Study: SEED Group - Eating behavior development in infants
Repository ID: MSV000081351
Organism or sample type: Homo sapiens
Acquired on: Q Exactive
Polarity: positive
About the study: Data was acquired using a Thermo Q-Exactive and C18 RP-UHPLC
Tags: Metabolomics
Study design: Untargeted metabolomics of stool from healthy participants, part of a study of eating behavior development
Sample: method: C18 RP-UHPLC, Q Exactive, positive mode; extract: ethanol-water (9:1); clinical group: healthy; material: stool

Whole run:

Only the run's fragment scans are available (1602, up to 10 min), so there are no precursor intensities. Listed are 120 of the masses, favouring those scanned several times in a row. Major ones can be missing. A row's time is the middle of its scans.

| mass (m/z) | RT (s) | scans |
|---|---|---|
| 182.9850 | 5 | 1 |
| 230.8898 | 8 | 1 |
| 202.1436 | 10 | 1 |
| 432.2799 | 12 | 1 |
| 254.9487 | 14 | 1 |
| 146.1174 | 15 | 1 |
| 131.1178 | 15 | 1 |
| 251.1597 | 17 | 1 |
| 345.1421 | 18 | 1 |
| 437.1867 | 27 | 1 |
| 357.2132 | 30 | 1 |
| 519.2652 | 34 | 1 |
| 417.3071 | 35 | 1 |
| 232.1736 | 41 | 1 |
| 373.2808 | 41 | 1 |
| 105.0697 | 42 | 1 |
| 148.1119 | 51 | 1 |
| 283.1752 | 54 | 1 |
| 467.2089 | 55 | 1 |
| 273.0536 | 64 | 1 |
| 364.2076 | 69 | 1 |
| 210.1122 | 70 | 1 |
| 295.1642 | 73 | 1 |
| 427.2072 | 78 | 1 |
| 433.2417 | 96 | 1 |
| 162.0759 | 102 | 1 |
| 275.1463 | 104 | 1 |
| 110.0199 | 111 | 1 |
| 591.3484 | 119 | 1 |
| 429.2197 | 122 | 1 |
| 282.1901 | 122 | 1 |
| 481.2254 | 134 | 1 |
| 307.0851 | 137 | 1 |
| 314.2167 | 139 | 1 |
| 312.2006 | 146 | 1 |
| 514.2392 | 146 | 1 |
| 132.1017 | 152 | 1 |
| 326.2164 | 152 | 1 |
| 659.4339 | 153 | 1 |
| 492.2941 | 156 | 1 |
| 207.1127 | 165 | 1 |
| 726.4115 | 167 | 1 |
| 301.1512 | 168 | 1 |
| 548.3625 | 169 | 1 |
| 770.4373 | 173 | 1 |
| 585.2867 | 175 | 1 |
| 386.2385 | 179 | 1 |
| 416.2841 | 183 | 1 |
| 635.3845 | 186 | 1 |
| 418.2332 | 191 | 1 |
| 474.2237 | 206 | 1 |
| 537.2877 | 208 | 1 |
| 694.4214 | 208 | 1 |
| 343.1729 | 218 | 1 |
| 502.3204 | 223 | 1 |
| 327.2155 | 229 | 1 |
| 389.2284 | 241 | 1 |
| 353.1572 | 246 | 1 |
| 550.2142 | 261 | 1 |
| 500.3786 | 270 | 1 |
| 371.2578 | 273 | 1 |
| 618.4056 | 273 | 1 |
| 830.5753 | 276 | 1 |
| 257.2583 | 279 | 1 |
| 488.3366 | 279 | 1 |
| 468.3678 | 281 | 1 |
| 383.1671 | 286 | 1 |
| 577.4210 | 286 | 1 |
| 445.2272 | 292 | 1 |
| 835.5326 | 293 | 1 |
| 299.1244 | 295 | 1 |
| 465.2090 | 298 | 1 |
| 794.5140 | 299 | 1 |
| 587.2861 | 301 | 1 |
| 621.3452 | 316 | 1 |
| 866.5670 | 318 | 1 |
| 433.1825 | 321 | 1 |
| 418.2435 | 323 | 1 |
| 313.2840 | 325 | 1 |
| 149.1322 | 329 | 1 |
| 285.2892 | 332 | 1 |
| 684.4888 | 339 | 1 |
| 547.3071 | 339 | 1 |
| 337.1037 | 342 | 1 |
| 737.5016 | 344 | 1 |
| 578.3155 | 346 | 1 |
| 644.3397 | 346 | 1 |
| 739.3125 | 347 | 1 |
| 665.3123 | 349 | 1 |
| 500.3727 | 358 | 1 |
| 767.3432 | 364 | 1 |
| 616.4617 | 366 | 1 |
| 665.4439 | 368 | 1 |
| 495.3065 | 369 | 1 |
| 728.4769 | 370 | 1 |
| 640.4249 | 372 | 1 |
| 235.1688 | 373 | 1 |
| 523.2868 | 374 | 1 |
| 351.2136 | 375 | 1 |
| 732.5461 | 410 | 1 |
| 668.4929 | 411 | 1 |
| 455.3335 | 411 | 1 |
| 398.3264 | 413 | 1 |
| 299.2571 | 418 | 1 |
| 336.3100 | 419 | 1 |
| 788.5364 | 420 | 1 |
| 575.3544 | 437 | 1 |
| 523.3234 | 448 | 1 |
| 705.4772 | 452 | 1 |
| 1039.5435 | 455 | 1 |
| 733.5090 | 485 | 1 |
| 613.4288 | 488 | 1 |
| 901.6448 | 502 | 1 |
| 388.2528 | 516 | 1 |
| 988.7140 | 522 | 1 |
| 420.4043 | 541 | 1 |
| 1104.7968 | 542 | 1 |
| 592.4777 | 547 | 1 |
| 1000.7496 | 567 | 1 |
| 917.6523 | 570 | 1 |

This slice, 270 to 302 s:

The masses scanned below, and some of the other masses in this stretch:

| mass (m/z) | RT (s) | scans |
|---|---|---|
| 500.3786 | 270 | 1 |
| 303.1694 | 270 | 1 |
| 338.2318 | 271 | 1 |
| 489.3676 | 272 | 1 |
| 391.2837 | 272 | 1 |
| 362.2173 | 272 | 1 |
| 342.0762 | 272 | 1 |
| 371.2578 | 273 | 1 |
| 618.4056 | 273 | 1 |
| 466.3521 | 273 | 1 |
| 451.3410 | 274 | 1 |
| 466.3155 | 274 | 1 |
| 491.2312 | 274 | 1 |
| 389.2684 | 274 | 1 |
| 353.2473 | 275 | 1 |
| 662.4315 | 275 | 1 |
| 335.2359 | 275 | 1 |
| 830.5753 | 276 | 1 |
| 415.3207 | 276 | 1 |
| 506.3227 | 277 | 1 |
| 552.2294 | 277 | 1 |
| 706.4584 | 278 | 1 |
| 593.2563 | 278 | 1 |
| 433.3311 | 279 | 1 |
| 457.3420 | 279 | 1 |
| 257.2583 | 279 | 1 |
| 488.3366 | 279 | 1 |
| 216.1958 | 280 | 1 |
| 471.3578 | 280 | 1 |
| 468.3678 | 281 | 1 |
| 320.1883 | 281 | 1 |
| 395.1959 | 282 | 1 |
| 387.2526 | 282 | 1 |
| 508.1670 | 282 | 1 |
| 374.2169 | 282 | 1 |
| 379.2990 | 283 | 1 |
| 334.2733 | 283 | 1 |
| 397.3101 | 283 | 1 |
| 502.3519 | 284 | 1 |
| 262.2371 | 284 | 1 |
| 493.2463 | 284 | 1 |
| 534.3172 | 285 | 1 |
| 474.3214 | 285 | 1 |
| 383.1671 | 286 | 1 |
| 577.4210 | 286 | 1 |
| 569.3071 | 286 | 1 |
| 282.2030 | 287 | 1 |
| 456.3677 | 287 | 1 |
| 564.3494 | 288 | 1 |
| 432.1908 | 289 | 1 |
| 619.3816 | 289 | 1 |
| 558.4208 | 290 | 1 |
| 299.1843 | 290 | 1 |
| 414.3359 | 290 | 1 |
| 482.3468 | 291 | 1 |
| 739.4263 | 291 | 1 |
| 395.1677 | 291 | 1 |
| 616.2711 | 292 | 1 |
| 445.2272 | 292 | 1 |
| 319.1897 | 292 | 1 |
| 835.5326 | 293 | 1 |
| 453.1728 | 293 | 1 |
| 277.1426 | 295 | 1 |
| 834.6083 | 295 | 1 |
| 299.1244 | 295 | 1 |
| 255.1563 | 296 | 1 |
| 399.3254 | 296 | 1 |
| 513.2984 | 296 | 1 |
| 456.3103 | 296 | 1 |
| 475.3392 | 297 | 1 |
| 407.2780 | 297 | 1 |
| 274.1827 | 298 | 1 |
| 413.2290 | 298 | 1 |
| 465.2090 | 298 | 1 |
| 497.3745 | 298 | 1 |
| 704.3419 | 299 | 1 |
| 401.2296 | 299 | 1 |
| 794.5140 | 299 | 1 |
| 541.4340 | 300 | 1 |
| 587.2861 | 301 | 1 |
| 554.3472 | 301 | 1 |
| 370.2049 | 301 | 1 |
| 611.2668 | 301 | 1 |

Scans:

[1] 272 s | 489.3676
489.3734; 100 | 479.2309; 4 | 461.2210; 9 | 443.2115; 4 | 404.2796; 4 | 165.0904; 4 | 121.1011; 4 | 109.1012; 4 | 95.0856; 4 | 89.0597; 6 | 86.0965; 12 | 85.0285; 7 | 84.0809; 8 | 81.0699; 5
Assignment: Low-mass fragments fit 121.1011 C9H13+, 109.1012 C8H13+, 95.0856 C7H11+, 89.0597 C4H9O2+, 86.0965 C5H12N+, 85.0285 C4H5O2+, 84.0809 C5H10N+, 81.0699 C6H9+. Commonly read as 89.0597 (polyethylene glycol unit), 86.0965 (leucine or isoleucine immonium), 84.0809 (lysine or pipecolate immonium), though other structures fit. No formula scored well. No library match.

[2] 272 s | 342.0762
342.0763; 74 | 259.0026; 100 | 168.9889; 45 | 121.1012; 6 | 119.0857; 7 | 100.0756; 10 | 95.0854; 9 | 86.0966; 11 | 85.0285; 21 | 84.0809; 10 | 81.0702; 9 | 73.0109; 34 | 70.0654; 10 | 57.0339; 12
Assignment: Low-mass fragments fit 121.1012 C9H13+, 119.0857 C9H11+, 100.0756 C5H10NO+, 95.0854 C7H11+, 86.0966 C5H12N+, 85.0285 C4H5O2+, 84.0809 C5H10N+, 81.0702 C6H9+, 70.0654 C4H8N+, 57.0339 C3H5O+. Ranked ion formulas (unconfirmed): C11H21NO7PS+, score 0.33; C16H17NNaO4S+, score 0.14. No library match.

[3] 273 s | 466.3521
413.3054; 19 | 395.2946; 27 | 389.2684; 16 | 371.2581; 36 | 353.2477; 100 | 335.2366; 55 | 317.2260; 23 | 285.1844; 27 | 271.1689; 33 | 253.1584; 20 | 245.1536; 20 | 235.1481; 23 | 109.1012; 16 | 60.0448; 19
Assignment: Likely formula C27H44O5 ([M+NH4]+, ion C27H48NO5+).
Fragment ions: 413.3054 = C27H41O3+ (2 H2O + NH3 lost); 395.2946 = C27H39O2+; 389.2684 = C24H37O4+; 371.2581 = C24H35O3+; 353.2477 = C24H33O2+; 335.2366 = C24H31O+; 253.1584 = C18H21O+; 245.1536 = C16H21O2+; 235.1481 = C18H19+; 109.1012 = C8H13+
Possible structures for C27H44O5 [M+NH4]+ (probability): CC(C)OC(=O)CCC(C)C1CCC2C3C(=O)CC4CC(O)CCC4(C)C3CC(O)C12C (in silico): 0.13; CCCOC(=O)CCC(C)C1CCC2C3C(=O)CC4CC(O)CCC4(C)C3CC(O)C12C (in silico): 0.06; not listed: 0.81

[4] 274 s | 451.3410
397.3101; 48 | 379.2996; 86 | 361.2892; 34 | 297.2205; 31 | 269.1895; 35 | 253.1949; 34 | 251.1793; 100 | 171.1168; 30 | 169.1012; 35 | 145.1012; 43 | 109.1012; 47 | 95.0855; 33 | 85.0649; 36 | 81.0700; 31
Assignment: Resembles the [M+H]+ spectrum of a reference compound (CC(CO)C(O)CCC(C)C1CCC2C3C(O)CC4CC(O)CCC4(C)C3CC(O)C12C, m/z 453.3575); the precursor differs by -H2. Formula C27H46O5, [M+H]+. The link is tentative.
Fragment ions: 397.3101 = C27H41O2+ (3 H2O lost); 379.2996 = C27H39O+; 361.2892 = C27H37+; 171.1168 = C13H15+; 169.1012 = C13H13+; 145.1012 = C11H13+; 109.1012 = C8H13+

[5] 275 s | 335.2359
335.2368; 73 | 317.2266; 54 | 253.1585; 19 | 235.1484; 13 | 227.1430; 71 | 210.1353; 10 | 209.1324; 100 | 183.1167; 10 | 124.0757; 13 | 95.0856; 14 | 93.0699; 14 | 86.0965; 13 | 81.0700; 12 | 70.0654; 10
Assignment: The ion is best explained as C24H31O+.
Fragment ions: 335.2368 = precursor; 317.2266 = C24H29+ (H2O lost); 253.1585 = C18H21O+ (C6H10 lost); 235.1484 = C18H19+ (C6H12O lost); 227.1430 = C16H19O+ (C8H12 lost); 209.1324 = C16H17+ (C8H14O lost); 183.1167 = C14H15+ (C10H16O lost); 95.0856 = C7H11+; 93.0699 = C7H9+; 81.0700 = C6H9+

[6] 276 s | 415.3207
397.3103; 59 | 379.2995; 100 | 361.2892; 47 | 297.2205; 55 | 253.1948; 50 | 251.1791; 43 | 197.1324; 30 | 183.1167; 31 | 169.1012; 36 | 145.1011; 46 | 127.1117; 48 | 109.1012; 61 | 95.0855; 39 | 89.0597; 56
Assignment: Comes out with scan 4, and together they fit one molecule, C27H46O5, as [M+H]+ there and [M+H-2H2O]+ here. The ion is then C27H43O3+.
Fragment ions: 397.3103 = C27H41O2+ (H2O lost); 379.2995 = C27H39O+ (2 H2O lost); 361.2892 = C27H37+ (3 H2O lost); 297.2205 = C21H29O+ (C6H14O2 lost); 253.1948 = C19H25+ (C8H18O3 lost); 197.1324 = C15H17+; 183.1167 = C14H15+; 169.1012 = C13H13+; 145.1011 = C11H13+; 109.1012 = C8H13+; 95.0855 = C7H11+

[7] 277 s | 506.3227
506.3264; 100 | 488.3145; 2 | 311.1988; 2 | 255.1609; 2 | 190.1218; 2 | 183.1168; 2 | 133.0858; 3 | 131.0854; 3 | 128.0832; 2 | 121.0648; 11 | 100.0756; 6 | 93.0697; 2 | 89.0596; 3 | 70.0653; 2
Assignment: Ion formula probably C27H49KNO5+. This ion alone may not settle the call.
Fragment ions: 506.3264 = precursor; 488.3145 = C27H47KNO4+ (H2O lost); 311.1988 = C16H32KO3+ (C11H17NO2 lost); 255.1609 = C17H21NO+•; 190.1218 = C12H16NO+; 183.1168 = C14H15+; 131.0854 = C10H11+; 121.0648 = C8H9O+; 100.0756 = C5H10NO+; 93.0697 = C7H9+; 70.0653 = C4H8N+

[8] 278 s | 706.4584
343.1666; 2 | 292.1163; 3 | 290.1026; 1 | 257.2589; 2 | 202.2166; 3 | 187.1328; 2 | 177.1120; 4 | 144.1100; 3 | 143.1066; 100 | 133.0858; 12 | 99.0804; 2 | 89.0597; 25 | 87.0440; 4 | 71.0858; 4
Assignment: Likely formula C32H64O15 ([M+NH4]+, ion C32H68NO15+).
Fragment ions: 143.1066 = C8H15O2+; 89.0597 = C4H9O2+; 71.0858 = C5H11+
Possible structures for C32H64O15 [M+NH4]+ (probability): CCCCCC(=O)OCCOCCOCCOCCOCCOCCOCCOCCOCCOCCOCCOCCOCCO (in silico): 0.18; not listed: 0.82

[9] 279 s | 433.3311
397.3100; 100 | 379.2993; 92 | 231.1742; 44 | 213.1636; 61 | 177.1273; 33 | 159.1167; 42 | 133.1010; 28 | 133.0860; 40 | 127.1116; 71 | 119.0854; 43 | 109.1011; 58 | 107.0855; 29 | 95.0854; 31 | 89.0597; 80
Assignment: Ion formula C27H45O4+; adduct and structure open.
Fragment ions: 397.3100 = C27H41O2+ (2 H2O lost); 379.2993 = C27H39O+ (3 H2O lost); 231.1742 = C16H23O+; 213.1636 = C16H21+; 177.1273 = C12H17O+; 159.1167 = C12H15+; 127.1116 = C8H15O+; 119.0854 = C9H11+; 109.1011 = C8H13+; 107.0855 = C8H11+; 95.0854 = C7H11+
Possible structures for C27H44O4 [M+H]+ (probability): Calcitetrol, C=C1C(=CC=C2CCCC3(C)C2CCC3C(C)CCC(O)C(C)(C)O)CC(O)CC1O: 0.17; not listed: 0.83

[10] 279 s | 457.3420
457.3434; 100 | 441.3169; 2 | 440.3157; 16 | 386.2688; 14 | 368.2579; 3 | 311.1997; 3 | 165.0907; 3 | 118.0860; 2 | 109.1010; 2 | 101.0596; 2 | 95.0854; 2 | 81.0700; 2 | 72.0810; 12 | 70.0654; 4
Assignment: Ion formula probably C28H45N2O3+.
Fragment ions: 457.3434 = precursor; 440.3157 = C28H42NO3+ (NH3 lost); 386.2688 = C24H36NO3+ (C4H9N lost); 368.2579 = C24H34NO2+ (C4H11NO lost); 311.1997 = C21H27O2+ (C7H18N2O lost); 165.0907 = C10H13O2+; 118.0860 = C5H12NO2+; 109.1010 = C8H13+; 101.0596 = C5H9O2+; 95.0854 = C7H11+; 81.0700 = C6H9+; 72.0810 = C4H10N+; 70.0654 = C4H8N+

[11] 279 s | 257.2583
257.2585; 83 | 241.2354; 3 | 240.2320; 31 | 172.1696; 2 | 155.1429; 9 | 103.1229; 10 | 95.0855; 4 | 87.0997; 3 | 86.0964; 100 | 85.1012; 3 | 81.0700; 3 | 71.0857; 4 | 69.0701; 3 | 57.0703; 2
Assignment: [M+H]+ of C15H32N2O; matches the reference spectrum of C(CCCCC)CCCC(=O)NCCCCCN. Regioisomers cannot be ruled out by MS2.
Fragment ions: 257.2585 = precursor; 240.2320 = C15H30NO+ (NH3 lost); 172.1696 = C10H22NO+ (*NC(=O)CCCCCCCCC); 155.1429 = C10H19O+ (*C(=O)CCCCCCCCC); 103.1229 = C5H15N2+ (*NCCCCCN); 95.0855 = C7H11+; 86.0964 = C5H12N+ (*CCCCCN); 85.1012 = C6H13+ (*CCCCCC); 81.0700 = C6H9+; 71.0857 = C5H11+ (*CCCCC); 69.0701 = C5H9+ (C10H24N2O lost); 57.0703 = C4H9+ (*CCCC)

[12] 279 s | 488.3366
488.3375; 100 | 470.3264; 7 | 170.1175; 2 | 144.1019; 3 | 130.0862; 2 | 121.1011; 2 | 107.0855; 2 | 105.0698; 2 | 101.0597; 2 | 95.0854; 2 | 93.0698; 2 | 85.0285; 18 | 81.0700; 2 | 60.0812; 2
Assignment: Ion formula C29H46NO5+; adduct and structure open.
Fragment ions: 488.3375 = precursor; 470.3264 = C29H44NO4+ (H2O lost); 170.1175 = C9H16NO2+; 144.1019 = C7H14NO2+; 130.0862 = C6H12NO2+; 121.1011 = C9H13+; 107.0855 = C8H11+; 105.0698 = C8H9+; 101.0597 = C5H9O2+; 95.0854 = C7H11+; 93.0698 = C7H9+; 85.0285 = C4H5O2+; 81.0700 = C6H9+; 60.0812 = C3H10N+

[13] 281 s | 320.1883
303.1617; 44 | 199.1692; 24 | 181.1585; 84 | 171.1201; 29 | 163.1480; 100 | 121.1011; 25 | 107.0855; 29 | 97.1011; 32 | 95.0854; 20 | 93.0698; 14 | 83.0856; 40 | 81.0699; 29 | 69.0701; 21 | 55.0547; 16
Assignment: Ion formula C15H30NO4S+; adduct and structure open.
Fragment ions: 303.1617 = C15H27O4S+ (NH3 lost); 199.1692 = C12H23O2+ (C3H7NO2S lost); 181.1585 = C12H21O+ (C3H9NO3S lost); 171.1201 = C10H19S+ (C5H11NO4 lost); 163.1480 = C12H19+; 121.1011 = C9H13+; 107.0855 = C8H11+; 97.1011 = C7H13+; 95.0854 = C7H11+; 93.0698 = C7H9+; 83.0856 = C6H11+; 81.0699 = C6H9+; 69.0701 = C5H9+; 55.0547 = C4H7+

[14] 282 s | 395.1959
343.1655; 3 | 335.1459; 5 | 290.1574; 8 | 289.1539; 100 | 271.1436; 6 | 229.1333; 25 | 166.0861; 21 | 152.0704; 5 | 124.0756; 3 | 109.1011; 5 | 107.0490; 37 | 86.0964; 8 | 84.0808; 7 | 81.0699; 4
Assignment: Likely formula C23H26N2O4 ([M+H]+, ion C23H27N2O4+).
Fragment ions: 289.1539 = C16H21N2O3+ (C7H6O lost); 271.1436 = C16H19N2O2+ (C7H8O2 lost); 229.1333 = C14H17N2O+ (C9H10O3 lost); 166.0861 = C9H12NO2+; 152.0704 = C8H10NO2+; 109.1011 = C8H13+; 107.0490 = C7H7O+; 86.0964 = C5H12N+; 84.0808 = C5H10N+

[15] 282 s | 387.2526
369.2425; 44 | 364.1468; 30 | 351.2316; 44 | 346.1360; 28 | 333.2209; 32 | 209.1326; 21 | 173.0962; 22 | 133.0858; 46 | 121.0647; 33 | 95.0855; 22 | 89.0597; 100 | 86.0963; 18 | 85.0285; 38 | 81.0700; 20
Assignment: Neutral losses: H2O to 369.2425, 2 H2O to 351.2316, 3 H2O to 333.2209. Low-mass fragments fit 121.0647 C8H9O+, 95.0855 C7H11+, 89.0597 C4H9O2+, 86.0963 C5H12N+, 85.0285 C4H5O2+, 81.0700 C6H9+. Commonly read as 89.0597 (polyethylene glycol unit), 86.0963 (leucine or isoleucine immonium), though other structures fit. No formula scored well. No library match.

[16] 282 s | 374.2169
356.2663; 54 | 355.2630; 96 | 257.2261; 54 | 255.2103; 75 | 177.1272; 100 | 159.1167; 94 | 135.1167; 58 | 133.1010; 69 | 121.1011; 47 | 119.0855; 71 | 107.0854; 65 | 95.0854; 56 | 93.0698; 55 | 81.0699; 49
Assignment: Ion formula probably C18H32NO7+. A better scan would help confirm this.
Fragment ions: 177.1272 = C12H17O+ (C6H15NO6 lost); 159.1167 = C12H15+; 135.1167 = C10H15+; 121.1011 = C9H13+; 119.0855 = C9H11+; 107.0854 = C8H11+; 95.0854 = C7H11+; 93.0698 = C7H9+; 81.0699 = C6H9+

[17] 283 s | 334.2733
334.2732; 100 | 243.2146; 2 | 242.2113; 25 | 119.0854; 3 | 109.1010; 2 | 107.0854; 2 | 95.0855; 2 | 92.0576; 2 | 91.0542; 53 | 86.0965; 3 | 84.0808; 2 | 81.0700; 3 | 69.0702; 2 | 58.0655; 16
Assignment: Likely formula C21H36NO2 ([M]+, ion C21H36NO2+).
Fragment ions: 334.2732 = precursor; 242.2113 = C14H28NO2+ (C7H8 lost); 119.0854 = C9H11+; 95.0855 = C7H11+; 91.0542 = C7H7+; 86.0965 = C5H12N+; 81.0700 = C6H9+; 58.0655 = C3H8N+
Possible structures for C21H36NO2 [M]+ (probability): C[N+](C)(CCCCCCCCCCCC(=O)O)Cc1ccccc1 (in silico): 0.22; not listed: 0.78

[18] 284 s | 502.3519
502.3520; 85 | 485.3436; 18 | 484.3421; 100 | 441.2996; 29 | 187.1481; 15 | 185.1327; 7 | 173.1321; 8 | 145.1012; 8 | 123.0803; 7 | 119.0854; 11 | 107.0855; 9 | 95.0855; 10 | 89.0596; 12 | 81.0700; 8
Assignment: Ion formula C30H48NO5+; adduct and structure open.
Fragment ions: 502.3520 = precursor; 484.3421 = C30H46NO4+ (H2O lost); 441.2996 = C28H41O4+ (C2H7NO lost); 187.1481 = C14H19+; 185.1327 = C14H17+; 173.1321 = C13H17+; 145.1012 = C11H13+; 123.0803 = C8H11O+; 119.0854 = C9H11+; 107.0855 = C8H11+; 95.0855 = C7H11+; 81.0700 = C6H9+

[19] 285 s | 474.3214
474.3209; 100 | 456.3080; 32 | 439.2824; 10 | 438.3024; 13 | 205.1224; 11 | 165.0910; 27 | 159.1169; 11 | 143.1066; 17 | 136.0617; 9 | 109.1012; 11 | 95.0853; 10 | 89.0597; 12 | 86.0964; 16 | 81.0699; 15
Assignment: Ion formula probably C28H44NO5+.
Fragment ions: 474.3209 = precursor; 439.2824 = C28H39O4+ (H2O + NH3 lost); 205.1224 = C13H17O2+; 165.0910 = C10H13O2+; 159.1169 = C12H15+; 143.1066 = C8H15O2+; 109.1012 = C8H13+; 95.0853 = C7H11+; 86.0964 = C5H12N+; 81.0699 = C6H9+

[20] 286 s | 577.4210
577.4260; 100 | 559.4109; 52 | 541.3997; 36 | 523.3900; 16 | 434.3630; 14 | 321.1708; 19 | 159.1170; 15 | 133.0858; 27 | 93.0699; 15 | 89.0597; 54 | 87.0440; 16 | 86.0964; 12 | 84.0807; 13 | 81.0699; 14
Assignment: Neutral losses: H2O to 559.4109, 2 H2O to 541.3997, 3 H2O to 523.3900. Low-mass fragments fit 159.1170 C12H15+, 93.0699 C7H9+, 89.0597 C4H9O2+, 87.0440 C4H7O2+, 86.0964 C5H12N+, 84.0807 C5H10N+, 81.0699 C6H9+. Commonly read as 89.0597 (polyethylene glycol unit), 86.0964 (leucine or isoleucine immonium), 84.0807 (lysine or pipecolate immonium), though other structures fit. No formula scored well. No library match.

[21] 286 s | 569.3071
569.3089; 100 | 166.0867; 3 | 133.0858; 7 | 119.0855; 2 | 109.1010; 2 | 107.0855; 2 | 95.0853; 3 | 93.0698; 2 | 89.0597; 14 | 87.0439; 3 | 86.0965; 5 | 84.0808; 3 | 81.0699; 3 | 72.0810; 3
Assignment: Low-mass fragments fit 166.0867 C9H12NO2+, 119.0855 C9H11+, 109.1010 C8H13+, 107.0855 C8H11+, 95.0853 C7H11+, 93.0698 C7H9+, 89.0597 C4H9O2+, 87.0439 C4H7O2+, 86.0965 C5H12N+, 84.0808 C5H10N+, 81.0699 C6H9+, 72.0810 C4H10N+. Commonly read as 89.0597 (polyethylene glycol unit), 86.0965 (leucine or isoleucine immonium), 84.0808 (lysine or pipecolate immonium), though other structures fit. Ranked ion formulas (unconfirmed): C28H45N2O10+, score 0.18. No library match.

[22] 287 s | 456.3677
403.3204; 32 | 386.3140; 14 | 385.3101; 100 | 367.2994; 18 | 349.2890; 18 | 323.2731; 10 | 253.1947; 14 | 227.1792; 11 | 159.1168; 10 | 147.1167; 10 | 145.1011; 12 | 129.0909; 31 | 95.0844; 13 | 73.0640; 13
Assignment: Ion formula C26H50NO5+; adduct and structure open.
Fragment ions: 403.3204 = C26H43O3+ (2 H2O + NH3 lost); 385.3101 = C26H41O2+; 367.2994 = C26H39O+; 323.2731 = C24H35+; 227.1792 = C17H23+; 159.1168 = C12H15+; 147.1167 = C11H15+; 145.1011 = C11H13+; 129.0909 = C7H13O2+; 73.0640 = C4H9O+

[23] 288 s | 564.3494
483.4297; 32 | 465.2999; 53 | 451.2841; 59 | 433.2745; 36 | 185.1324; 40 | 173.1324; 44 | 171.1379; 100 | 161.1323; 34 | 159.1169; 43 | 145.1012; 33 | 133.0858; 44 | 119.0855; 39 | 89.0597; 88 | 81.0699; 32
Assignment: Low-mass fragments fit 173.1324 C13H17+, 171.1379 C10H19O2+, 161.1323 C12H17+, 159.1169 C12H15+, 145.1012 C11H13+, 119.0855 C9H11+, 89.0597 C4H9O2+, 81.0699 C6H9+. Commonly read as 89.0597 (polyethylene glycol unit), though other structures fit. No formula scored well. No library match.

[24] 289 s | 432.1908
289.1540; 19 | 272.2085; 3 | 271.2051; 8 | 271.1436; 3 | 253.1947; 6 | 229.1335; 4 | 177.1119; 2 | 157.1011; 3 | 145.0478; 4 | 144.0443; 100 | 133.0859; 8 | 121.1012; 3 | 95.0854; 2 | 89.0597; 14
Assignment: Ranked ion formulas (unconfirmed): C25H26N3O4+, score 0.58. Top candidate: [M+H]+ of C25H25N3O4. Assuming C25H26N3O4+: assigned ions: 289.1540 C16H21N2O3+, 229.1335 C14H17N2O+, 144.0443 C9H6NO+. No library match.

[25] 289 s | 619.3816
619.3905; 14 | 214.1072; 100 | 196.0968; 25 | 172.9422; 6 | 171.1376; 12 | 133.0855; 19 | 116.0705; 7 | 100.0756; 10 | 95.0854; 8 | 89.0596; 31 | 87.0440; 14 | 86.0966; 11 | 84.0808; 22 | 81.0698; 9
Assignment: Low-mass fragments fit 116.0705 C5H10NO2+, 100.0756 C5H10NO+, 95.0854 C7H11+, 89.0596 C4H9O2+, 87.0440 C4H7O2+, 86.0966 C5H12N+, 84.0808 C5H10N+, 81.0698 C6H9+. Commonly read as 89.0596 (polyethylene glycol unit), 84.0808 (lysine or pipecolate immonium), though other structures fit. No formula scored well. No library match.

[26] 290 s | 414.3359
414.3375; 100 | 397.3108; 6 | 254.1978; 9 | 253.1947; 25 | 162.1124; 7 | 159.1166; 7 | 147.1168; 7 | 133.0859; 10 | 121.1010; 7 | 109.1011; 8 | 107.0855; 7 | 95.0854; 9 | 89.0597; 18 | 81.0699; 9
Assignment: Likely formula C27H40O2 ([M+NH4]+, ion C27H44NO2+).
Fragment ions: 414.3375 = precursor; 397.3108 = C27H41O2+ (NH3 lost); 253.1947 = C19H25+ (C8H19NO2 lost); 159.1166 = C12H15+; 147.1168 = C11H15+; 121.1010 = C9H13+; 109.1011 = C8H13+; 107.0855 = C8H11+; 95.0854 = C7H11+; 81.0699 = C6H9+
Possible structures for C27H43NO2 [M+H]+ (probability): CC1=C(CCC(C)CN)OC2CC3C4CC=C5CC(O)CCC5(C)C4CCC3(C)C12: 0.08; Solasodine, CC1CCC2(NC1)OC1CC3C4CC=C5CC(O)CCC5(C)C4CCC3(C)C1C2C: 0.07; not listed: 0.85

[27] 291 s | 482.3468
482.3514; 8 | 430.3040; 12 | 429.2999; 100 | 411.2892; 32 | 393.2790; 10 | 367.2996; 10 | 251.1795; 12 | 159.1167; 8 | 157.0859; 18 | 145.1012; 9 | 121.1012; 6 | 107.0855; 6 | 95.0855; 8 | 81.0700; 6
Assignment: Likely formula C27H44O6 ([M+NH4]+, ion C27H48NO6+).
Fragment ions: 482.3514 = precursor; 429.2999 = C27H41O4+ (2 H2O + NH3 lost); 411.2892 = C27H39O3+; 393.2790 = C27H37O2+; 367.2996 = C26H39O+; 251.1795 = C19H23+; 159.1167 = C12H15+; 157.0859 = C8H13O3+; 145.1012 = C11H13+; 121.1012 = C9H13+; 107.0855 = C8H11+; 95.0855 = C7H11+; 81.0700 = C6H9+

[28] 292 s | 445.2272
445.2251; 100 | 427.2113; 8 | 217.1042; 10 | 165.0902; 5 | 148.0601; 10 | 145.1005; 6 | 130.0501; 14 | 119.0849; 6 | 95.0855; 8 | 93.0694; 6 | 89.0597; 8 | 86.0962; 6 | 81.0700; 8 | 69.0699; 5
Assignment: Low-mass fragments fit 145.1005 C11H13+, 130.0501 C5H8NO3+, 119.0849 C9H11+, 95.0855 C7H11+, 93.0694 C7H9+, 89.0597 C4H9O2+, 86.0962 C5H12N+, 81.0700 C6H9+, 69.0699 C5H9+. Commonly read as 89.0597 (polyethylene glycol unit), 86.0962 (leucine or isoleucine immonium), though other structures fit. No formula scored well. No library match.

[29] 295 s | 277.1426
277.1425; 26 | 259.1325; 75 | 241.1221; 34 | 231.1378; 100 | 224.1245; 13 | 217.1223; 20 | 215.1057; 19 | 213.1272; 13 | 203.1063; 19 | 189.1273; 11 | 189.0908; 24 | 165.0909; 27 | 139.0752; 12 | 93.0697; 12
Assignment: Likely formula C16H20O4 ([M+H]+, ion C16H21O4+).
Fragment ions: 277.1425 = precursor; 259.1325 = C16H19O3+ (H2O lost); 241.1221 = C16H17O2+ (2 H2O lost); 231.1378 = C15H19O2+ (CH2O2 lost); 217.1223 = C14H17O2+ (C2H4O2 lost); 215.1057 = C14H15O2+ (C2H6O2 lost); 213.1272 = C15H17O+ (CH2O2 + H2O lost); 203.1063 = C13H15O2+ (C3H6O2 lost); 189.1273 = C13H17O+ (C3H4O3 lost); 189.0908 = C12H13O2+ (C4H8O2 lost); 165.0909 = C10H13O2+ (C6H8O2 lost); 139.0752 = C8H11O2+ (C8H10O2 lost); 93.0697 = C7H9+ (C9H12O4 lost)
Possible structures (probability): CC1=C(C)C(=O)C(CCC2(C)CCC(=O)O2)=C(C)C1=O as [M+H]+: 0.21; CC(=CCC1=C(C)C(=O)C(C)=C(C)C1=O)CCC(=O)O as [M+H]+: 0.16; Tocopheronic acid, CC1=C(C)C(=O)C(CCC(C)(O)CCC(=O)O)=C(C)C1=O as [M+H-H2O]+: 0.07; not listed: 0.56

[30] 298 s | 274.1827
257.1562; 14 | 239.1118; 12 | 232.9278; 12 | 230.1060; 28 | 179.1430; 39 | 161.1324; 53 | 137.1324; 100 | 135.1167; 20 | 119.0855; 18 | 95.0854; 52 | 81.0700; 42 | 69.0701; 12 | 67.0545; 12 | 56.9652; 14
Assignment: Ion formula C14H28NO2S+; adduct and structure open.
Fragment ions: 257.1562 = C14H25O2S+ (NH3 lost); 179.1430 = C12H19O+; 161.1324 = C12H17+; 137.1324 = C10H17+ (C4H11NO2S lost); 135.1167 = C10H15+; 119.0855 = C9H11+; 95.0854 = C7H11+ (C7H17NO2S lost); 81.0700 = C6H9+ (C8H19NO2S lost); 69.0701 = C5H9+; 67.0545 = C5H7+

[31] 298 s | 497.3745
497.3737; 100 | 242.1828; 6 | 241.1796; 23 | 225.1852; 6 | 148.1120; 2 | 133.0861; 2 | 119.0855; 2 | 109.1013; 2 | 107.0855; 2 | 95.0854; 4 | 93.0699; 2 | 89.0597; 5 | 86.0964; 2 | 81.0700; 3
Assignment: Low-mass fragments fit 148.1120 C10H14N+, 119.0855 C9H11+, 109.1013 C8H13+, 107.0855 C8H11+, 95.0854 C7H11+, 93.0699 C7H9+, 89.0597 C4H9O2+, 86.0964 C5H12N+, 81.0700 C6H9+. Commonly read as 89.0597 (polyethylene glycol unit), though other structures fit. No formula scored well. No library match.

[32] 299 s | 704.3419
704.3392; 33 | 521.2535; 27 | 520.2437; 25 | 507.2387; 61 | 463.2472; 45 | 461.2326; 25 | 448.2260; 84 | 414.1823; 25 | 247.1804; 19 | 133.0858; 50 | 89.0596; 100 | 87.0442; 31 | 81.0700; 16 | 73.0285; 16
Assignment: Low-mass fragments fit 89.0596 C4H9O2+, 87.0442 C4H7O2+, 81.0700 C6H9+, 73.0285 C3H5O2+. Commonly read as 89.0596 (polyethylene glycol unit), though other structures fit. Ranked ion formulas (unconfirmed): C40H50NO10+, score 0.42. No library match.

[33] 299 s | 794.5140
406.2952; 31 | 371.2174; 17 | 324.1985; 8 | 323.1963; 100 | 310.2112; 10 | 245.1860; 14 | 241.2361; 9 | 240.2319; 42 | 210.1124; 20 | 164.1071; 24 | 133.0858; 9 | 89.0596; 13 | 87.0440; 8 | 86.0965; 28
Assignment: Low-mass fragments fit 164.1071 C10H14NO+, 89.0596 C4H9O2+, 87.0440 C4H7O2+, 86.0965 C5H12N+. Commonly read as 86.0965 (leucine or isoleucine immonium), though other structures fit. No formula scored well. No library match.

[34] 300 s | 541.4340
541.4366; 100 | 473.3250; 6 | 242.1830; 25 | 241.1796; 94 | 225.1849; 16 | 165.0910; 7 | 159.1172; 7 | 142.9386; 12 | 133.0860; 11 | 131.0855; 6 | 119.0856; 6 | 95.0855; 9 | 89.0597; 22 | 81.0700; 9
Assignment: Low-mass fragments fit 159.1172 C12H15+, 131.0855 C10H11+, 119.0856 C9H11+, 95.0855 C7H11+, 89.0597 C4H9O2+, 81.0700 C6H9+. Commonly read as 89.0597 (polyethylene glycol unit), though other structures fit. No formula scored well. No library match.

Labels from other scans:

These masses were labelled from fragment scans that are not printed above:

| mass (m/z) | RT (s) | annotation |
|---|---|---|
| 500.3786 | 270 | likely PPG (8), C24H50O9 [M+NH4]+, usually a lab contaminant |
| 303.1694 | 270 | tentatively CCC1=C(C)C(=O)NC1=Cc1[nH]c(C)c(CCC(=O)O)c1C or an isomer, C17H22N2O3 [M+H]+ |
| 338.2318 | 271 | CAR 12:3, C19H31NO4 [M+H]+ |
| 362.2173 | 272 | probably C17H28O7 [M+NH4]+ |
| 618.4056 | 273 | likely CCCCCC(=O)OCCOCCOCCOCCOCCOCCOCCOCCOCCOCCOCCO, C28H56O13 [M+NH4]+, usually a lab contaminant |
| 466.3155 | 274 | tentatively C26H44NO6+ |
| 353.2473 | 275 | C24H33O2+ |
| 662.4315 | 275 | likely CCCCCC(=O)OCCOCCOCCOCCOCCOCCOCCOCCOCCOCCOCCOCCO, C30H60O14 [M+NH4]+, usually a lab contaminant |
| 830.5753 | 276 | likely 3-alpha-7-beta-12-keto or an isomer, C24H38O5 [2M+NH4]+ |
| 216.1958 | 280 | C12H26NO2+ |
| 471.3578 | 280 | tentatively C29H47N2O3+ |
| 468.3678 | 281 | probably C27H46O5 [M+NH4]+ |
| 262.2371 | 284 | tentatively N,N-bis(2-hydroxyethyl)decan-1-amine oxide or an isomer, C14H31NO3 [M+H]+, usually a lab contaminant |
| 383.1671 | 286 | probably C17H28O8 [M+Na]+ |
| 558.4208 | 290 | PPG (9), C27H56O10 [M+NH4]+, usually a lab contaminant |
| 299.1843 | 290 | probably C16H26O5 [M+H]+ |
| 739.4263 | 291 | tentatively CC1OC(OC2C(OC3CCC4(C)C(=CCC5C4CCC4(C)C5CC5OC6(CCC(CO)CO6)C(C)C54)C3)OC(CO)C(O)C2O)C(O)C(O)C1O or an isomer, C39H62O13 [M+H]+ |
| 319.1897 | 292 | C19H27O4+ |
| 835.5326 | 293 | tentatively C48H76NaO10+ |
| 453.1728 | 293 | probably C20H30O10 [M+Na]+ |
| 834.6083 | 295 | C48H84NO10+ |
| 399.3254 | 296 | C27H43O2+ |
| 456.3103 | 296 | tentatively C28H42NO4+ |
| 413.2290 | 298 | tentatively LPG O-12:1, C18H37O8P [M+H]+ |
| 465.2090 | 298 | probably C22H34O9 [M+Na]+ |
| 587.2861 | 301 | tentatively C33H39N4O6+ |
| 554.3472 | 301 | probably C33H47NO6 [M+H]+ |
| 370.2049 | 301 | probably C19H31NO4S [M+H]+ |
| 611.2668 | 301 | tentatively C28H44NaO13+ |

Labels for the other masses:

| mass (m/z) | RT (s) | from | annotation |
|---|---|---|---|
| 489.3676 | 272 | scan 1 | not assigned |
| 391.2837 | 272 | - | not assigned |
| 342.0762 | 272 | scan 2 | not assigned |
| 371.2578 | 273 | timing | probably [M+H-2H2O]+ of the molecule that gives 830.5753 (likely 3-alpha-7-beta-12-keto or an isomer) |
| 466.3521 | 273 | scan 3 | probably C27H44O5 [M+NH4]+ |
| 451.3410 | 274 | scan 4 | probably C27H46O5 [M+H]+ |
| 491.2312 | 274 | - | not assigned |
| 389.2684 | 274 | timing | probably [M+H-H2O]+ of the molecule that gives 830.5753 (likely 3-alpha-7-beta-12-keto or an isomer) |
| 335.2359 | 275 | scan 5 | C24H31O+ |
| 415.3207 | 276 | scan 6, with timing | probably [M+H-2H2O]+ of the molecule that gives 451.3410 (C27H46O5) |
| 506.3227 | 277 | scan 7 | tentatively C27H49KNO5+ |
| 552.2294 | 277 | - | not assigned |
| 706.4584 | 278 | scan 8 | probably C32H64O15 [M+NH4]+ |
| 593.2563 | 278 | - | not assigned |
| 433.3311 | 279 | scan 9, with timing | probably [M+H-H2O]+ of the molecule that gives 468.3678 (C27H46O5) |
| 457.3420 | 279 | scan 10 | tentatively C28H45N2O3+ |
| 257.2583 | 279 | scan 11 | putatively CCCCCCCCCC(=O)NCCCCCN, C15H32N2O [M+H]+ |
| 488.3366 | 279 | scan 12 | C29H46NO5+ |
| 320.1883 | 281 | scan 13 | C15H30NO4S+ |
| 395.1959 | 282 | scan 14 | probably C23H26N2O4 [M+H]+ |
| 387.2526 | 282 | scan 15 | not assigned |
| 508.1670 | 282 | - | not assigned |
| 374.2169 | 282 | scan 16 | tentatively C18H32NO7+ |
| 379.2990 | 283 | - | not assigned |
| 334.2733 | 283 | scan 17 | probably C21H36NO2 [M]+ |
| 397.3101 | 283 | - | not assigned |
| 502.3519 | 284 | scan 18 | C30H48NO5+ |
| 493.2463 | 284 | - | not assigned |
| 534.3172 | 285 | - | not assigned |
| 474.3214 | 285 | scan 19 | tentatively C28H44NO5+ |
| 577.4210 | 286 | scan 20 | not assigned |
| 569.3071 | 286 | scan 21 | not assigned |
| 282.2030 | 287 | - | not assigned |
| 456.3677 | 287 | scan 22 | C26H50NO5+ |
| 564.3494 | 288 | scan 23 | not assigned |
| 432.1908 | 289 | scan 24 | not assigned |
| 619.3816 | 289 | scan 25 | not assigned |
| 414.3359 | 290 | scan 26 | probably C27H40O2 [M+NH4]+ |
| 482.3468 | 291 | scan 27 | probably C27H44O6 [M+NH4]+ |
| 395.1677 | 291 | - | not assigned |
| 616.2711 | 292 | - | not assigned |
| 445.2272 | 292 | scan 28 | not assigned |
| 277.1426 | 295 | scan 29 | probably C16H20O4 [M+H]+ |
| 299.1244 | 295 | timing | probably [M+Na]+ of the molecule that gives 277.1426 (C16H20O4) |
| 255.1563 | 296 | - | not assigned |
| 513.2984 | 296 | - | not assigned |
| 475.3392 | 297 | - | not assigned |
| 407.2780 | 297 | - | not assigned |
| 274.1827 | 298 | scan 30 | C14H28NO2S+ |
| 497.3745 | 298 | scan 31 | not assigned |
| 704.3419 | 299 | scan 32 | not assigned |
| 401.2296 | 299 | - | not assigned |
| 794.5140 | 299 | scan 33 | not assigned |
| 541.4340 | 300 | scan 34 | not assigned |

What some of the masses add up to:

- At 274 s, 2 masses probably come from one molecule, C27H46O5: 451.3410 [M+H]+ and 415.3207 [M+H-2H2O]+.
- At 276 s, 3 masses probably come from one molecule, likely 3-alpha-7-beta-12-keto or an isomer (C24H38O5): 830.5753 [2M+NH4]+, 389.2684 [M+H-H2O]+ and 371.2578 [M+H-2H2O]+.
- At 281 s, 2 masses probably come from one molecule, C27H46O5: 468.3678 [M+NH4]+ and 433.3311 [M+H-H2O]+.
- At 295 s, 2 masses probably come from one molecule, C16H20O4: 277.1426 [M+H]+ and 299.1244 [M+Na]+.